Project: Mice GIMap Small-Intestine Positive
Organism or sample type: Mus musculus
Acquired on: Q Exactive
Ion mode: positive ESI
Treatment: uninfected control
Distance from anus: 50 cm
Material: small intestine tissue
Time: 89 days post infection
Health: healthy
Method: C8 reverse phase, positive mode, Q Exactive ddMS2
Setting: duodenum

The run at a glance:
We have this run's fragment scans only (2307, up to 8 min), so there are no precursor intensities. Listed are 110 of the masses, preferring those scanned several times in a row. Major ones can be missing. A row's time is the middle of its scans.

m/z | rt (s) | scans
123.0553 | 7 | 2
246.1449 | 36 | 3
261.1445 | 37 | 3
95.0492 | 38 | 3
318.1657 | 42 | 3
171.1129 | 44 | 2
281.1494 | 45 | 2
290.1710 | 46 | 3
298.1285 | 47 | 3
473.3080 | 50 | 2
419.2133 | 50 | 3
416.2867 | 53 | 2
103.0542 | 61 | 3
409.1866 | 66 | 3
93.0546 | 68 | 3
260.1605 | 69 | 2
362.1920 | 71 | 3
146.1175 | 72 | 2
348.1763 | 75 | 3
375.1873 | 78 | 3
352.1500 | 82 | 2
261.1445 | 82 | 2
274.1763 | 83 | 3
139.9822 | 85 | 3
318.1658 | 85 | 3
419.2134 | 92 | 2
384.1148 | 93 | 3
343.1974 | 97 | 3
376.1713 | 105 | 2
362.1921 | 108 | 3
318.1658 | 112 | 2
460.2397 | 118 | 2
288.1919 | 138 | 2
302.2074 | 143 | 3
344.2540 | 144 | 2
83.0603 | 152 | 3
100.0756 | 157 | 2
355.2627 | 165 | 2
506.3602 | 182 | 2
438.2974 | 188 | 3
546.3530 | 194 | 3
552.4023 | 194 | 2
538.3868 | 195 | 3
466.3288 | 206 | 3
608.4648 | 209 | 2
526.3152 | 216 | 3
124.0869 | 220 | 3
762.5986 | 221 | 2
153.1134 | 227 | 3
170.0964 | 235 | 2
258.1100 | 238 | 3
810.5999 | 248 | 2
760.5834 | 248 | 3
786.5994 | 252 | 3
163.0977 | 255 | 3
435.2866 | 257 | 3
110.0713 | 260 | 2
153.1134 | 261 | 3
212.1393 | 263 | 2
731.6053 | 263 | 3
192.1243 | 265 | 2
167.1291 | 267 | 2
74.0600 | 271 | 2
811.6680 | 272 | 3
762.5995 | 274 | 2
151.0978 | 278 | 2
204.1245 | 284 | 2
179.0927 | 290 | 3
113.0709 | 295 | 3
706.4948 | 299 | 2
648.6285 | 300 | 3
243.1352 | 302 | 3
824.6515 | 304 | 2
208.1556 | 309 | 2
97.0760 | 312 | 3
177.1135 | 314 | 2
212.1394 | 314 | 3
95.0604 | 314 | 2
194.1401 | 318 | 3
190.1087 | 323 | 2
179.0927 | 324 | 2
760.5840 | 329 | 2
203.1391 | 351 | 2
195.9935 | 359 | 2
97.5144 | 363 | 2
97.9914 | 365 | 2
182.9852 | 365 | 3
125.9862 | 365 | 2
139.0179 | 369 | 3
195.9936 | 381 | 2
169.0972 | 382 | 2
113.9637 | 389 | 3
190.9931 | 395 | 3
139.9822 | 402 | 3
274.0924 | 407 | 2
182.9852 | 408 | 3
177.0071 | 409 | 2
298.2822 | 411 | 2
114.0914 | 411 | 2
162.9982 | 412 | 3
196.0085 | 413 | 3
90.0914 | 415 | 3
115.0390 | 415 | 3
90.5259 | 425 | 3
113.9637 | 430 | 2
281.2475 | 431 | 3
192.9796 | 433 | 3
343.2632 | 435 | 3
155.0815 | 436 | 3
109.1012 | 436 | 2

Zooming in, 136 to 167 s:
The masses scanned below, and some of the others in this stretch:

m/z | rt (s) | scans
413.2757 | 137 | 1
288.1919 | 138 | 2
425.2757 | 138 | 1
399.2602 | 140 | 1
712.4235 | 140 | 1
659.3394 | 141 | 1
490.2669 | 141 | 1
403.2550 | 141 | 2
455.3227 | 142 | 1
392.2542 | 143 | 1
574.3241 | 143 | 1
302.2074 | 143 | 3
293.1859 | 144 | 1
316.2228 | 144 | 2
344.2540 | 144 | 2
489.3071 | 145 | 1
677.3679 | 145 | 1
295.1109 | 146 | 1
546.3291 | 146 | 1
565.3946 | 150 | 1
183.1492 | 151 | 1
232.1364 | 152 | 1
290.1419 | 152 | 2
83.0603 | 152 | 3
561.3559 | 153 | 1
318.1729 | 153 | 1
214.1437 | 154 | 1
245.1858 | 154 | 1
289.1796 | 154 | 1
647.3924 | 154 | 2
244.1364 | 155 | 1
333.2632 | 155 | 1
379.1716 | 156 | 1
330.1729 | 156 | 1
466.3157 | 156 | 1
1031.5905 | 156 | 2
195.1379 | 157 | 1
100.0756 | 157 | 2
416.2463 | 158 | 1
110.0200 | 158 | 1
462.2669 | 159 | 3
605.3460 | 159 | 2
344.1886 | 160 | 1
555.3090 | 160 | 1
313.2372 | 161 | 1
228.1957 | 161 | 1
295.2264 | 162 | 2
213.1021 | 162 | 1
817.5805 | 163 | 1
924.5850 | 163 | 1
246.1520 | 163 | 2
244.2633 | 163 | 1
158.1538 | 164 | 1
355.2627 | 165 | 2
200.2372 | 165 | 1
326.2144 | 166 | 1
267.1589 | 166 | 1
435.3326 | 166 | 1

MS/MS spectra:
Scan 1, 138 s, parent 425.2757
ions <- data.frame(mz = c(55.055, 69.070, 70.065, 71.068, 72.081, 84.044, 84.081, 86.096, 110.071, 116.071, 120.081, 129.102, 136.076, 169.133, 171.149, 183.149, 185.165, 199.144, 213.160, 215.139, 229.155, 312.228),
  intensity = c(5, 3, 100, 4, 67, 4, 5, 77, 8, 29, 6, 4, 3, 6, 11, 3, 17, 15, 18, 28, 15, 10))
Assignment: Ion C21H37N4O5+, likely [M+H]+ of C21H36N4O5; structure open. Estimated probability 0.93. Class: Polypeptides. This scan alone may not settle the call.
Possible structures for C21H36N4O5 [M+H]+ (probability): 0.11 CCC(C)C(N)C(=O)N1CCCC1C(=O)N1CCCC1C(=O)NC(C(=O)O)C(C)C (in silico) | 0.06 CC(C)CC(N)C(=O)N1CCCC1C(=O)N1CCCC1C(=O)NC(C(=O)O)C(C)C (in silico) | 0.83 other
Peaks: 55.055 C4H7+ | 70.065 C4H8N+ | 72.081 C4H10N+ | 84.081 C5H10N+ | 86.096 C5H12N+ | 110.071 C5H8N3+ | 116.071 C5H10NO2+ | 120.081 C8H10N+ | 129.102 C6H13N2O+ | 169.133 C9H17N2O+ | 171.149 C9H19N2O+ | 185.165 C10H21N2O+ | 199.144 C10H19N2O2+ | 213.160 C11H21N2O2+ | 215.139 C10H19N2O3+ | 229.155 C11H21N2O3+ | 312.228 C16H30N3O3+

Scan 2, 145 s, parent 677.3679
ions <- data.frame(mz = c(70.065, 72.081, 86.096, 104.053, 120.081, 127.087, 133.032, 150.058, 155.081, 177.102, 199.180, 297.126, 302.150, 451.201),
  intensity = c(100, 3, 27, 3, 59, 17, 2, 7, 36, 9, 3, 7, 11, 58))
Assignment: Best ion formula, uncertain: C33H53N6O7S+. Estimated probability 0.62.
Peaks: 70.065 C4H8N+ | 86.096 C5H12N+ | 120.081 C8H10N+ | 127.087 C6H11N2O+ | 150.058 C5H12NO2S+ | 155.081 C7H11N2O2+ | 177.102 C10H13N2O+ | 451.201 C21H31N4O5S+

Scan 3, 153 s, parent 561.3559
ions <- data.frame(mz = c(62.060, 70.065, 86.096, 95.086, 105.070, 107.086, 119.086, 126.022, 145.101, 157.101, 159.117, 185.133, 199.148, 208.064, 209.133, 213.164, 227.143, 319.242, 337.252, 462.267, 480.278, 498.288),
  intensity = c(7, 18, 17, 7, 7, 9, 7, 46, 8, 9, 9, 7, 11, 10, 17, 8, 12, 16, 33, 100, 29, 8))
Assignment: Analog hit: Taurocholic acid | CC(CCC(=O)NCCS(=O)(=O)O)C1CCC2C3C(O)CC4CC(O)CCC4(C)C3CC(O)C12C | [M+NH4]+ | delta +28.0313 | +C2H4. (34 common, 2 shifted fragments) That gives C28H49NO7S ([M+NH4]+). The scaffold is a hypothesis.
Peaks: 95.086 C7H11+ | 105.070 C8H9+ | 107.086 C8H11+ | 119.086 C9H11+ | 126.022 C2H8NO3S+ | 145.101 C11H13+ | 157.101 C12H13+ | 159.117 C12H15+ | 185.133 C14H17+ | 199.148 C15H19+ | 208.064 C7H14NO4S+ | 213.164 C16H21+ | 227.143 C16H19O+ | 319.242 C16H35N2O2S+ | 337.252 C16H37N2O3S+ | 462.267 C26H40NO4S+ | 480.278 C26H42NO5S+ | 498.288 C26H44NO6S+

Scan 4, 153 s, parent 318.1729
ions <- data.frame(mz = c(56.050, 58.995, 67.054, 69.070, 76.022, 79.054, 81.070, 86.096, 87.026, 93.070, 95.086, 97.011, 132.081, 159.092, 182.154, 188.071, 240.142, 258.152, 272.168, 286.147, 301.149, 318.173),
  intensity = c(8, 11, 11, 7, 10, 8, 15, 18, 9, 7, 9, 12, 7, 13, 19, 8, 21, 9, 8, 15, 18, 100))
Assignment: Best ion formula, uncertain: C15H28NO4S+. Estimated probability 0.50.
Peaks: 56.050 C3H6N+ | 58.995 C2H3S+ | 67.054 C5H7+ | 69.070 C5H9+ | 76.022 C2H6NS+ | 79.054 C6H7+ | 81.070 C6H9+ | 86.096 C5H12N+ | 87.026 C4H7S+ | 93.070 C7H9+ | 95.086 C7H11+ | 97.011 C5H5S+ | 132.081 C9H10N+ | 182.154 C11H20NO+ | 240.142 C13H22NOS+ (loss of C2H6O3) | 258.152 C13H24NO2S+ (loss of C2H4O2) | 272.168 C14H26NO2S+ (loss of CH2O2) | 286.147 C14H24NO3S+ (loss of CH4O) | 318.173 C15H28NO4S+ precursor

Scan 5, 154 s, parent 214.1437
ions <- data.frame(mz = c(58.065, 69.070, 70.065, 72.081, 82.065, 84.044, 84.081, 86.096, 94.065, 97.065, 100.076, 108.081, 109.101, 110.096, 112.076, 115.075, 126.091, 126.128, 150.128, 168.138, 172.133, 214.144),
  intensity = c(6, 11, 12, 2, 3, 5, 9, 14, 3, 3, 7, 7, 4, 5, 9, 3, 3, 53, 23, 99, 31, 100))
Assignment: Ion C11H20NO3+, likely [M+H]+ of C11H19NO3; structure open. Estimated probability 0.97. Class: Carboxylic acids and derivatives.
Possible structures for C11H19NO3 [M+H]+ (probability): 0.30 4-methyl-2-[[(Z)-4-oxopent-2-en-2-yl]amino]pentanoic acid, CC(=O)C=C(C)NC(CC(C)C)C(=O)O | 0.03 CCC(C)C(NC(C)=CC(C)=O)C(=O)O (in silico) | 0.67 other
Peaks: 58.065 C3H8N+ | 69.070 C5H9+ | 70.065 C4H8N+ | 84.044 C4H6NO+ | 84.081 C5H10N+ | 86.096 C5H12N+ | 100.076 C5H10NO+ | 108.081 C7H10N+ | 110.096 C7H12N+ | 112.076 C6H10NO+ | 126.128 C8H16N+ (loss of C3H4O3) | 150.128 C10H16N+ (loss of CH2O2 + H2O) | 168.138 C10H18NO+ (loss of CH2O2) | 172.133 C9H18NO2+ (loss of C2H2O) | 214.144 C11H20NO3+ precursor

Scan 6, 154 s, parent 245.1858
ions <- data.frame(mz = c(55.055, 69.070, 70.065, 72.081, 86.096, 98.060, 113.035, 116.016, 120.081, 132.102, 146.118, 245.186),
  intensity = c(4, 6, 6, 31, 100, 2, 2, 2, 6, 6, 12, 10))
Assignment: Ion C12H25N2O3+, likely [M+H]+ of C12H24N2O3; structure open. Estimated probability 0.96. Class: Carboxylic acids and derivatives.
Peaks: 55.055 C4H7+ | 69.070 C5H9+ | 70.065 C4H8N+ | 72.081 C4H10N+ | 86.096 C5H12N+ | 120.081 C8H10N+ | 132.102 C6H14NO2+ | 146.118 C7H16NO2+ (loss of C5H9NO) | 245.186 C12H25N2O3+ precursor

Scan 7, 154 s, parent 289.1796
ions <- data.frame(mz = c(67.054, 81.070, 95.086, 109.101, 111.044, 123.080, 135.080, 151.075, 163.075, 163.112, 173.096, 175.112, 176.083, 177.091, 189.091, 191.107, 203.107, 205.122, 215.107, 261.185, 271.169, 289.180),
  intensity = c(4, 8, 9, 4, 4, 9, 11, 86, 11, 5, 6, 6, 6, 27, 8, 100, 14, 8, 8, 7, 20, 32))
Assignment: The ion is C18H25O3+. Estimated probability 0.99.
Peaks: 67.054 C5H7+ | 81.070 C6H9+ | 95.086 C7H11+ | 109.101 C8H13+ | 111.044 C6H7O2+ | 123.080 C8H11O+ | 135.080 C9H11O+ | 151.075 C9H11O2+ | 163.075 C10H11O2+ | 163.112 C11H15O+ | 173.096 C12H13O+ | 175.112 C12H15O+ | 177.091 C11H13O2+ | 189.091 C12H13O2+ | 191.107 C12H15O2+ (loss of C6H10O) | 203.107 C13H15O2+ (loss of C5H10O) | 205.122 C13H17O2+ (loss of C5H8O) | 215.107 C14H15O2+ (loss of C4H10O) | 261.185 C17H25O2+ (loss of CO) | 271.169 C18H23O2+ (loss of H2O) | 289.180 C18H25O3+ precursor

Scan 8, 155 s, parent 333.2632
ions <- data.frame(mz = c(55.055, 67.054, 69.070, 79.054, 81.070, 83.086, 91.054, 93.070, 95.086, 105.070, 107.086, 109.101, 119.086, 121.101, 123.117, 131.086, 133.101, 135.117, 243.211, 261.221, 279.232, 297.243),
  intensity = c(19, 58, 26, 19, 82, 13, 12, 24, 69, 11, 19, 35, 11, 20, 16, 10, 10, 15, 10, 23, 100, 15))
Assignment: Ion C18H37O5+, likely [M+H]+ of C18H36O5; structure open. Estimated probability 0.98. Class: Fatty Acyls.
Possible structures for C18H36O5 [M+H]+ (probability): 0.05 CCCCCC(O)C(O)CC(O)CCCCCCCCC(=O)O (in silico) | 0.04 9,10,13-trihydroxystearic acid, CCCCCC(O)CCC(O)C(O)CCCCCCCC(=O)O | 0.03 9,12,13-trihydroxyoctadecanoic acid, CCCCCC(O)C(O)CCC(O)CCCCCCCC(=O)O (in silico) | 0.88 other
Peaks: 55.055 C4H7+ | 67.054 C5H7+ | 69.070 C5H9+ | 79.054 C6H7+ | 81.070 C6H9+ | 83.086 C6H11+ | 91.054 C7H7+ | 93.070 C7H9+ | 95.086 C7H11+ | 105.070 C8H9+ | 107.086 C8H11+ | 109.101 C8H13+ | 119.086 C9H11+ | 121.101 C9H13+ | 123.117 C9H15+ | 131.086 C10H11+ | 133.101 C10H13+ | 135.117 C10H15+ | 243.211 C18H27+ | 261.221 C18H29O+ | 279.232 C18H31O2+ (loss of 3 H2O) | 297.243 C18H33O3+ (loss of 2 H2O)

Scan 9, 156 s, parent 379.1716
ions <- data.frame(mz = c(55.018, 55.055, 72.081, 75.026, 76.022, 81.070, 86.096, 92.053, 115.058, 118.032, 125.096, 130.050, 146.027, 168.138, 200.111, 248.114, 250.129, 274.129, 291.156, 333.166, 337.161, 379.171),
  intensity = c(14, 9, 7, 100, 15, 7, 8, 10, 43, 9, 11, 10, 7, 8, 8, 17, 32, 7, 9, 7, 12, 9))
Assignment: Ion C16H31N2O4S2+, likely [M+H]+ of C16H30N2O4S2; structure open. Estimated probability 0.80. Class: Carboxylic acids and derivatives.
Peaks: 55.018 C3H3O+ | 55.055 C4H7+ | 72.081 C4H10N+ | 75.026 C3H7S+ | 76.022 C2H6NS+ | 81.070 C6H9+ | 86.096 C5H12N+ | 92.053 C3H10NS+ | 115.058 C6H11S+ | 118.032 C4H8NOS+ | 125.096 C8H13O+ | 130.050 C5H8NO3+ | 146.027 C5H8NO2S+ | 168.138 C10H18NO+ | 200.111 C10H18NOS+ | 248.114 C11H22NOS2+ | 250.129 C11H24NOS2+ | 274.129 C13H24NOS2+ | 291.156 C13H27N2OS2+ (loss of C3H4O3) | 333.166 C15H29N2O2S2+ (loss of CH2O2) | 337.161 C14H29N2O3S2+ (loss of C2H2O) | 379.171 C16H31N2O4S2+ precursor

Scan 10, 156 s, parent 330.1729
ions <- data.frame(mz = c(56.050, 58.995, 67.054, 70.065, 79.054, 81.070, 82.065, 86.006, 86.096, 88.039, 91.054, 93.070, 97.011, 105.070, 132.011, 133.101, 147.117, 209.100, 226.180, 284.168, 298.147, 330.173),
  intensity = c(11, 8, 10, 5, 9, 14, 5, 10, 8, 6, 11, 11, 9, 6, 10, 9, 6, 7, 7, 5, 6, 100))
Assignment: The ion is C16H28NO4S+. Estimated probability 0.93. Class: Carboxylic acids and derivatives.
Peaks: 56.050 C3H6N+ | 58.995 C2H3S+ | 67.054 C5H7+ | 70.065 C4H8N+ | 79.054 C6H7+ | 81.070 C6H9+ | 82.065 C5H8N+ | 86.006 C3H4NS+ | 86.096 C5H12N+ | 88.039 C3H6NO2+ | 91.054 C7H7+ | 93.070 C7H9+ | 97.011 C5H5S+ | 105.070 C8H9+ | 132.011 C4H6NO2S+ | 133.101 C10H13+ | 147.117 C11H15+ | 209.100 C12H17OS+ | 226.180 C13H24NO2+ | 284.168 C15H26NO2S+ (loss of CH2O2) | 298.147 C15H24NO3S+ (loss of CH4O) | 330.173 C16H28NO4S+ precursor

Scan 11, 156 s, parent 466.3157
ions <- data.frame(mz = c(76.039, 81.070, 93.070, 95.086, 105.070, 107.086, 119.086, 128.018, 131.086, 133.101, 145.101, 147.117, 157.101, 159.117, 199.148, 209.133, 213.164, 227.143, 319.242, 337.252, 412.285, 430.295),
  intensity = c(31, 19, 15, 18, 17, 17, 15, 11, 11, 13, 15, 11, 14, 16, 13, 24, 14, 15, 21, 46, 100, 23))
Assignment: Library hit: glycocholic acid; C26H43NO6; [M+H]+; CC(CCC(=O)NCC(=O)O)C1CCC2C3C(O)CC4CC(O)CCC4(C)C3CC(O)C12C. A positional isomer or stereoisomer could give the same spectrum. Belongs to Lipids and lipid-like molecules / Steroids and steroid derivatives.
Peaks: 76.039 C2H6NO2+ | 81.070 C6H9+ | 93.070 C7H9+ | 95.086 C7H11+ | 105.070 C8H9+ | 107.086 C8H11+ | 119.086 C9H11+ | 131.086 C10H11+ | 133.101 C10H13+ | 145.101 C11H13+ | 147.117 C11H15+ | 157.101 C12H13+ | 159.117 C12H15+ | 199.148 C15H19+ | 209.133 C16H17+ | 213.164 C16H21+ | 227.143 C16H19O+ | 319.242 C24H31+ | 337.252 C24H33O+ | 412.285 C26H38NO3+ (loss of 3 H2O) | 430.295 C26H40NO4+ (loss of 2 H2O)

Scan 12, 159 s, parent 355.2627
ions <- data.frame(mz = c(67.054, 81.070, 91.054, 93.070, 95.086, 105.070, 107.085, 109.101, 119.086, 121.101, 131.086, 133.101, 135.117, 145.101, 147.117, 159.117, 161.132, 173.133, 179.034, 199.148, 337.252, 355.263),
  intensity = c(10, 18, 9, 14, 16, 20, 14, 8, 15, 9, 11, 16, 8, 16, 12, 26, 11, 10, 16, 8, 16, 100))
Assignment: The ion is C24H35O2+. Estimated probability 1.00. Class: Steroids and steroid derivatives.
Peaks: 67.054 C5H7+ | 81.070 C6H9+ | 91.054 C7H7+ | 93.070 C7H9+ | 95.086 C7H11+ | 105.070 C8H9+ | 107.085 C8H11+ | 109.101 C8H13+ | 119.086 C9H11+ | 121.101 C9H13+ | 131.086 C10H11+ | 133.101 C10H13+ | 135.117 C10H15+ | 145.101 C11H13+ | 147.117 C11H15+ | 159.117 C12H15+ | 161.132 C12H17+ | 173.133 C13H17+ | 199.148 C15H19+ | 337.252 C24H33O+ (loss of H2O) | 355.263 C24H35O2+ precursor

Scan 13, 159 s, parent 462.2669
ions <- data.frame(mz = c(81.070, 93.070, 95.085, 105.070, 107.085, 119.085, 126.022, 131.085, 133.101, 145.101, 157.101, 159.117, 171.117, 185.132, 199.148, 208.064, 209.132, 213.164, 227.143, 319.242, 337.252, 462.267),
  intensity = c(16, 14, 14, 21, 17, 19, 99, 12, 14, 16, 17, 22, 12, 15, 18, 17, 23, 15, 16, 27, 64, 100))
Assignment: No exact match. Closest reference: Taurocholic acid, CC(CCC(=O)NCCS(=O)(=O)O)C1CCC2C3C(O)CC4CC(O)CCC4(C)C3CC(O)C12C ([M+H-2H2O]+ 480.2778), shifted by -18.0106 (-H2O). (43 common, 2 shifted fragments) Ion formula C26H40NO4S+.
Peaks: 81.070 C6H9+ | 93.070 C7H9+ | 95.085 C7H11+ | 105.070 C8H9+ | 107.085 C8H11+ | 119.085 C9H11+ | 126.022 C2H8NO3S+ | 131.085 C10H11+ | 133.101 C10H13+ | 145.101 C11H13+ | 157.101 C12H13+ | 159.117 C12H15+ | 171.117 C13H15+ | 185.132 C14H17+ | 199.148 C15H19+ | 208.064 C7H14NO4S+ | 209.132 C16H17+ | 213.164 C16H21+ | 319.242 C24H31+ | 337.252 C24H33O+ | 462.267 C26H40NO4S+ precursor

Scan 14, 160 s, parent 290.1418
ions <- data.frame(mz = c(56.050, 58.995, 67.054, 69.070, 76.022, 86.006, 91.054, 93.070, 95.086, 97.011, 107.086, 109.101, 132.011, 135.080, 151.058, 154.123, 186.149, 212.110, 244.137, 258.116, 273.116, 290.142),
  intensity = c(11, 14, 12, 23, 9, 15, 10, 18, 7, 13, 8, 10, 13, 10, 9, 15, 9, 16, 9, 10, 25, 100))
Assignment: Ion C13H24NO4S+, likely [M+H]+ of C13H23NO4S; structure open. Estimated probability 0.99. Class: Carboxylic acids and derivatives.
Possible structures for C13H23NO4S [M+H]+ (probability): 0.19 COC(=O)CCCCCCCC1NC(C(=O)O)CS1 (in silico) | 0.81 other
Peaks: 56.050 C3H6N+ | 58.995 C2H3S+ | 67.054 C5H7+ | 69.070 C5H9+ | 76.022 C2H6NS+ | 86.006 C3H4NS+ | 91.054 C7H7+ | 93.070 C7H9+ | 95.086 C7H11+ | 97.011 C5H5S+ | 107.086 C8H11+ | 109.101 C8H13+ | 132.011 C4H6NO2S+ | 135.080 C9H11O+ | 151.058 C9H11S+ | 154.123 C9H16NO+ | 186.149 C10H20NO2+ | 212.110 C11H18NOS+ (loss of C2H6O3) | 244.137 C12H22NO2S+ (loss of CH2O2) | 258.116 C12H20NO3S+ (loss of CH4O) | 273.116 C13H21O4S+ (loss of NH3) | 290.142 C13H24NO4S+ precursor

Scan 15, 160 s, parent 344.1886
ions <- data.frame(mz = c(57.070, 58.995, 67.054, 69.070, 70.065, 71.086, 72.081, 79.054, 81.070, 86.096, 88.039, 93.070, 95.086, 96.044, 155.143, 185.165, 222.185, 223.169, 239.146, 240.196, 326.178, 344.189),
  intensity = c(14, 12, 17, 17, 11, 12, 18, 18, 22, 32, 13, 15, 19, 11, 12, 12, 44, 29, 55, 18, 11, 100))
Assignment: Ion C17H30NO4S+, likely [M+H]+ of C17H29NO4S; structure open. Estimated probability 0.75.
Peaks: 57.070 C4H9+ | 58.995 C2H3S+ | 67.054 C5H7+ | 69.070 C5H9+ | 70.065 C4H8N+ | 71.086 C5H11+ | 72.081 C4H10N+ | 79.054 C6H7+ | 81.070 C6H9+ | 86.096 C5H12N+ | 88.039 C3H6NO2+ | 93.070 C7H9+ | 95.086 C7H11+ | 96.044 C5H6NO+ | 155.143 C10H19O+ | 222.185 C14H24NO+ | 223.169 C14H23O2+ | 239.146 C14H23OS+ | 240.196 C14H26NO2+ | 326.178 C17H28NO3S+ (loss of H2O) | 344.189 C17H30NO4S+ precursor

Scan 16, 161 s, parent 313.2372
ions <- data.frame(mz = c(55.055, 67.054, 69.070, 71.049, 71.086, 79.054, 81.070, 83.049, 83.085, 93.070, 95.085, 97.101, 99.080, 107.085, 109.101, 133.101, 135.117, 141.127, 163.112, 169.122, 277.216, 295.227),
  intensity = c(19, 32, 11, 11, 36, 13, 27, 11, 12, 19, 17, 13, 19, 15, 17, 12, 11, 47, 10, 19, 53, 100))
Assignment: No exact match. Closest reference: FA 18:3;O ([M+H]+ 295.2268), shifted by +18.0106 (+H2O). (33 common, 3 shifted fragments) Ion formula C18H33O4+. The formula is firmer than the structure.
Peaks: 55.055 C4H7+ | 67.054 C5H7+ | 69.070 C5H9+ | 71.049 C4H7O+ | 71.086 C5H11+ | 79.054 C6H7+ | 81.070 C6H9+ | 83.049 C5H7O+ | 83.085 C6H11+ | 93.070 C7H9+ | 95.085 C7H11+ | 97.101 C7H13+ | 99.080 C6H11O+ | 107.085 C8H11+ | 109.101 C8H13+ | 133.101 C10H13+ | 135.117 C10H15+ | 141.127 C9H17O+ | 163.112 C11H15O+ | 169.122 C10H17O2+ | 277.216 C18H29O2+ (loss of 2 H2O) | 295.227 C18H31O3+ (loss of H2O)

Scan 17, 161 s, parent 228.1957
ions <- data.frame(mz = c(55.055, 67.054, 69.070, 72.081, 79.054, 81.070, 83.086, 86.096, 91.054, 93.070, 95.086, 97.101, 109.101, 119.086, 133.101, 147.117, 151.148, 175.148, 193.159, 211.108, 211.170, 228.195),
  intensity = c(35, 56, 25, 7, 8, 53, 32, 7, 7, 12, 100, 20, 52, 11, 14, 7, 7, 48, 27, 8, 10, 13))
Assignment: Best ion formula, uncertain: C13H26NO2+. Estimated probability 0.88. Class: Fatty Acyls.
Peaks: 55.055 C4H7+ | 67.054 C5H7+ | 69.070 C5H9+ | 72.081 C4H10N+ | 79.054 C6H7+ | 81.070 C6H9+ | 83.086 C6H11+ | 86.096 C5H12N+ | 91.054 C7H7+ | 93.070 C7H9+ | 95.086 C7H11+ | 97.101 C7H13+ | 109.101 C8H13+ | 119.086 C9H11+ | 133.101 C10H13+ | 147.117 C11H15+ | 151.148 C11H19+ (loss of C2H7NO2) | 175.148 C13H19+ (loss of 2 H2O + NH3) | 193.159 C13H21O+ (loss of H2O + NH3) | 211.170 C13H23O2+ (loss of NH3) | 228.195 C13H26NO2+ precursor

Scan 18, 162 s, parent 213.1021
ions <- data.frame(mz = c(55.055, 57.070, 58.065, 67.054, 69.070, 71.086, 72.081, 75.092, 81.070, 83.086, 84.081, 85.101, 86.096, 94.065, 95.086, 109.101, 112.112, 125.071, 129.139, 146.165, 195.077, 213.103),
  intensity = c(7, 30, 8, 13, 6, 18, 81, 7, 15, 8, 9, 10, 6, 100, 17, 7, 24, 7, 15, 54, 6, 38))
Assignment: Tentatively 1,3-Diphenylurea, O=C(Nc1ccccc1)Nc1ccccc1 (C13H12N2O, [M+H]+).

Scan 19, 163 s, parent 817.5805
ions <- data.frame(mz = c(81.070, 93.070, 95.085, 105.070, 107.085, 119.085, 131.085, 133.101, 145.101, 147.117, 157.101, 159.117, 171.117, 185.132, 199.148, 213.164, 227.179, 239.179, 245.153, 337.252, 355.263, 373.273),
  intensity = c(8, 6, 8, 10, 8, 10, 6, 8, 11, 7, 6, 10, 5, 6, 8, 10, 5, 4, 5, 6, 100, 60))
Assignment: The ion is C48H81O10+. Estimated probability 1.00. Class: Steroids and steroid derivatives.
Peaks: 81.070 C6H9+ | 93.070 C7H9+ | 95.085 C7H11+ | 105.070 C8H9+ | 107.085 C8H11+ | 119.085 C9H11+ | 131.085 C10H11+ | 133.101 C10H13+ | 145.101 C11H13+ | 147.117 C11H15+ | 157.101 C12H13+ | 159.117 C12H15+ | 171.117 C13H15+ | 185.132 C14H17+ | 199.148 C15H19+ | 213.164 C16H21+ | 227.179 C17H23+ | 239.179 C18H23+ | 245.153 C16H21O2+ | 337.252 C24H33O+ | 355.263 C24H35O2+ | 373.273 C24H37O3+

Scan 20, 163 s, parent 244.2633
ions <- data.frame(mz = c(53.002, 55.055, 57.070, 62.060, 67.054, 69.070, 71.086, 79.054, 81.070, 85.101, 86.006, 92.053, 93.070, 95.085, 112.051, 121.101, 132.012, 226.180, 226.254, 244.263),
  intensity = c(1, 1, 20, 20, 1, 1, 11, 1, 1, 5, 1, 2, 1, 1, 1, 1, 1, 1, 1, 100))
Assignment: Ion C15H34NO+, likely [M+H]+ of C15H33NO; structure open. Estimated probability 0.98.
Possible structures for C15H33NO [M+H]+ (probability): 0.16 2-(tridecan-2-ylamino)ethanol, CCCCCCCCCCCC(C)NCCO | 0.84 other
Peaks: 55.055 C4H7+ | 57.070 C4H9+ | 62.060 C2H8NO+ | 71.086 C5H11+ | 85.101 C6H13+ | 244.263 C15H34NO+ precursor

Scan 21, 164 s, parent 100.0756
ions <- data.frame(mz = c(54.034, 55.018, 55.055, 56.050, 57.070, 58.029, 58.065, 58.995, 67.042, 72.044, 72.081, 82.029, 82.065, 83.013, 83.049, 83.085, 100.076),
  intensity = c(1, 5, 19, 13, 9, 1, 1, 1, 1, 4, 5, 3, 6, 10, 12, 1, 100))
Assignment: The ion is C5H10NO+. Estimated probability 1.00.
Peaks: 54.034 C3H4N+ (loss of C2H6O) | 55.018 C3H3O+ (loss of C2H7N) | 55.055 C4H7+ (loss of CH3NO) | 56.050 C3H6N+ (loss of C2H4O) | 57.070 C4H9+ (loss of HNCO) | 58.029 C2H4NO+ (loss of C3H6) | 58.065 C3H8N+ (loss of C2H2O) | 72.044 C3H6NO+ (loss of C2H4) | 72.081 C4H10N+ (loss of CO) | 82.065 C5H8N+ (loss of H2O) | 83.049 C5H7O+ (loss of NH3) | 100.076 C5H10NO+ precursor

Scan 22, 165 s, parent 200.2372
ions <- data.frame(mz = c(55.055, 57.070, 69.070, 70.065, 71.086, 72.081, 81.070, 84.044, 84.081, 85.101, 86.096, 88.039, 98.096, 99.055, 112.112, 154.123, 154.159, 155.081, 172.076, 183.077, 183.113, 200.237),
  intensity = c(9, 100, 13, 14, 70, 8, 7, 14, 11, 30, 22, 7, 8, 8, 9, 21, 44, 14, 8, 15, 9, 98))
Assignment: The ion is C13H30N+. Estimated probability 1.00. Class: Organonitrogen compounds.
Peaks: 55.055 C4H7+ | 57.070 C4H9+ | 69.070 C5H9+ | 71.086 C5H11+ | 72.081 C4H10N+ | 85.101 C6H13+ | 86.096 C5H12N+ | 200.237 C13H30N+ precursor

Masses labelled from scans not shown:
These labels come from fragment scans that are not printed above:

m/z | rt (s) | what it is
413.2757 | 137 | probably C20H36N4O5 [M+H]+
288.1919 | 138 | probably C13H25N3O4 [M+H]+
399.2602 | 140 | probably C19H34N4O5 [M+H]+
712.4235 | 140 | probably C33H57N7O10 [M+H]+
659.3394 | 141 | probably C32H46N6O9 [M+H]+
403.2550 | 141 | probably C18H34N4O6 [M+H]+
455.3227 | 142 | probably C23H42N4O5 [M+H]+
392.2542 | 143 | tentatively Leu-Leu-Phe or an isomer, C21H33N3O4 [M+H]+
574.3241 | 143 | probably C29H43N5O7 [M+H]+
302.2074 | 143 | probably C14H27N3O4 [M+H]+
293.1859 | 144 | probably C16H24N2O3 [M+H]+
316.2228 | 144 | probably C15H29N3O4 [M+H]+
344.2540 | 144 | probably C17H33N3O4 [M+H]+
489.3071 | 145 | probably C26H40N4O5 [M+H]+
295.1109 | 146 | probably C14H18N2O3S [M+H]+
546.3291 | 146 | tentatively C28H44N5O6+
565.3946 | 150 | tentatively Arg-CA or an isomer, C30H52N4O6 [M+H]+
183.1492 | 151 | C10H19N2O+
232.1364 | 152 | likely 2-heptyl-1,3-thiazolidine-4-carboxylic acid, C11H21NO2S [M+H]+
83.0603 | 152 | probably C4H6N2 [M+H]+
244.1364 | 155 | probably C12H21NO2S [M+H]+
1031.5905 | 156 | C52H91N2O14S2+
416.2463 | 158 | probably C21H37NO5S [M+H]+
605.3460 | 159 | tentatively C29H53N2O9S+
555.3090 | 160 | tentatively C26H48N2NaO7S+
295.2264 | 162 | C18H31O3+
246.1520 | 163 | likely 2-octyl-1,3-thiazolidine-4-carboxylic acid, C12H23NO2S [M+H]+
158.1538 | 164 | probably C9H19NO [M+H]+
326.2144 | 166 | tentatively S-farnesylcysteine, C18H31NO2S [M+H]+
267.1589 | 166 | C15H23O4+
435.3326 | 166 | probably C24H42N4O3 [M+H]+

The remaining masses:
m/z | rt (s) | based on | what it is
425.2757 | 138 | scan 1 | probably C21H36N4O5 [M+H]+
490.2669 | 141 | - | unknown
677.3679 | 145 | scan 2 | tentatively C33H53N6O7S+
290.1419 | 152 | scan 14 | probably C13H23NO4S [M+H]+
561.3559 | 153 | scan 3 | probably C28H49NO7S [M+NH4]+
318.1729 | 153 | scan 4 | tentatively C15H28NO4S+
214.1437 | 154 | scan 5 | probably C11H19NO3 [M+H]+
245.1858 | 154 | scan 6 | probably C12H24N2O3 [M+H]+
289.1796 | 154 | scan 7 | C18H25O3+
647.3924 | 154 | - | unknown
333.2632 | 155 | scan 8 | probably C18H36O5 [M+H]+
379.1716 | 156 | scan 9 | probably C16H30N2O4S2 [M+H]+
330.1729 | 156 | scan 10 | C16H28NO4S+
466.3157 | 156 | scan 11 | putatively glycocholic acid, C26H43NO6 [M+H]+
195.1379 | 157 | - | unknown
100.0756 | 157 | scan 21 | C5H10NO+
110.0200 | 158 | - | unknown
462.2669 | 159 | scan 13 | C26H40NO4S+
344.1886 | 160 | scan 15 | probably C17H29NO4S [M+H]+
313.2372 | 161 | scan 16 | C18H33O4+
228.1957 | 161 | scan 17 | tentatively C13H26NO2+
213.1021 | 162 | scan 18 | tentatively 1,3-Diphenylurea, C13H12N2O [M+H]+, usually a lab contaminant
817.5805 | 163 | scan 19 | C48H81O10+
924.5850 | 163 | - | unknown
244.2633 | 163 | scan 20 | probably C15H33NO [M+H]+
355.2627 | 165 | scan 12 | C24H35O2+
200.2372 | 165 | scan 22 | C13H30N+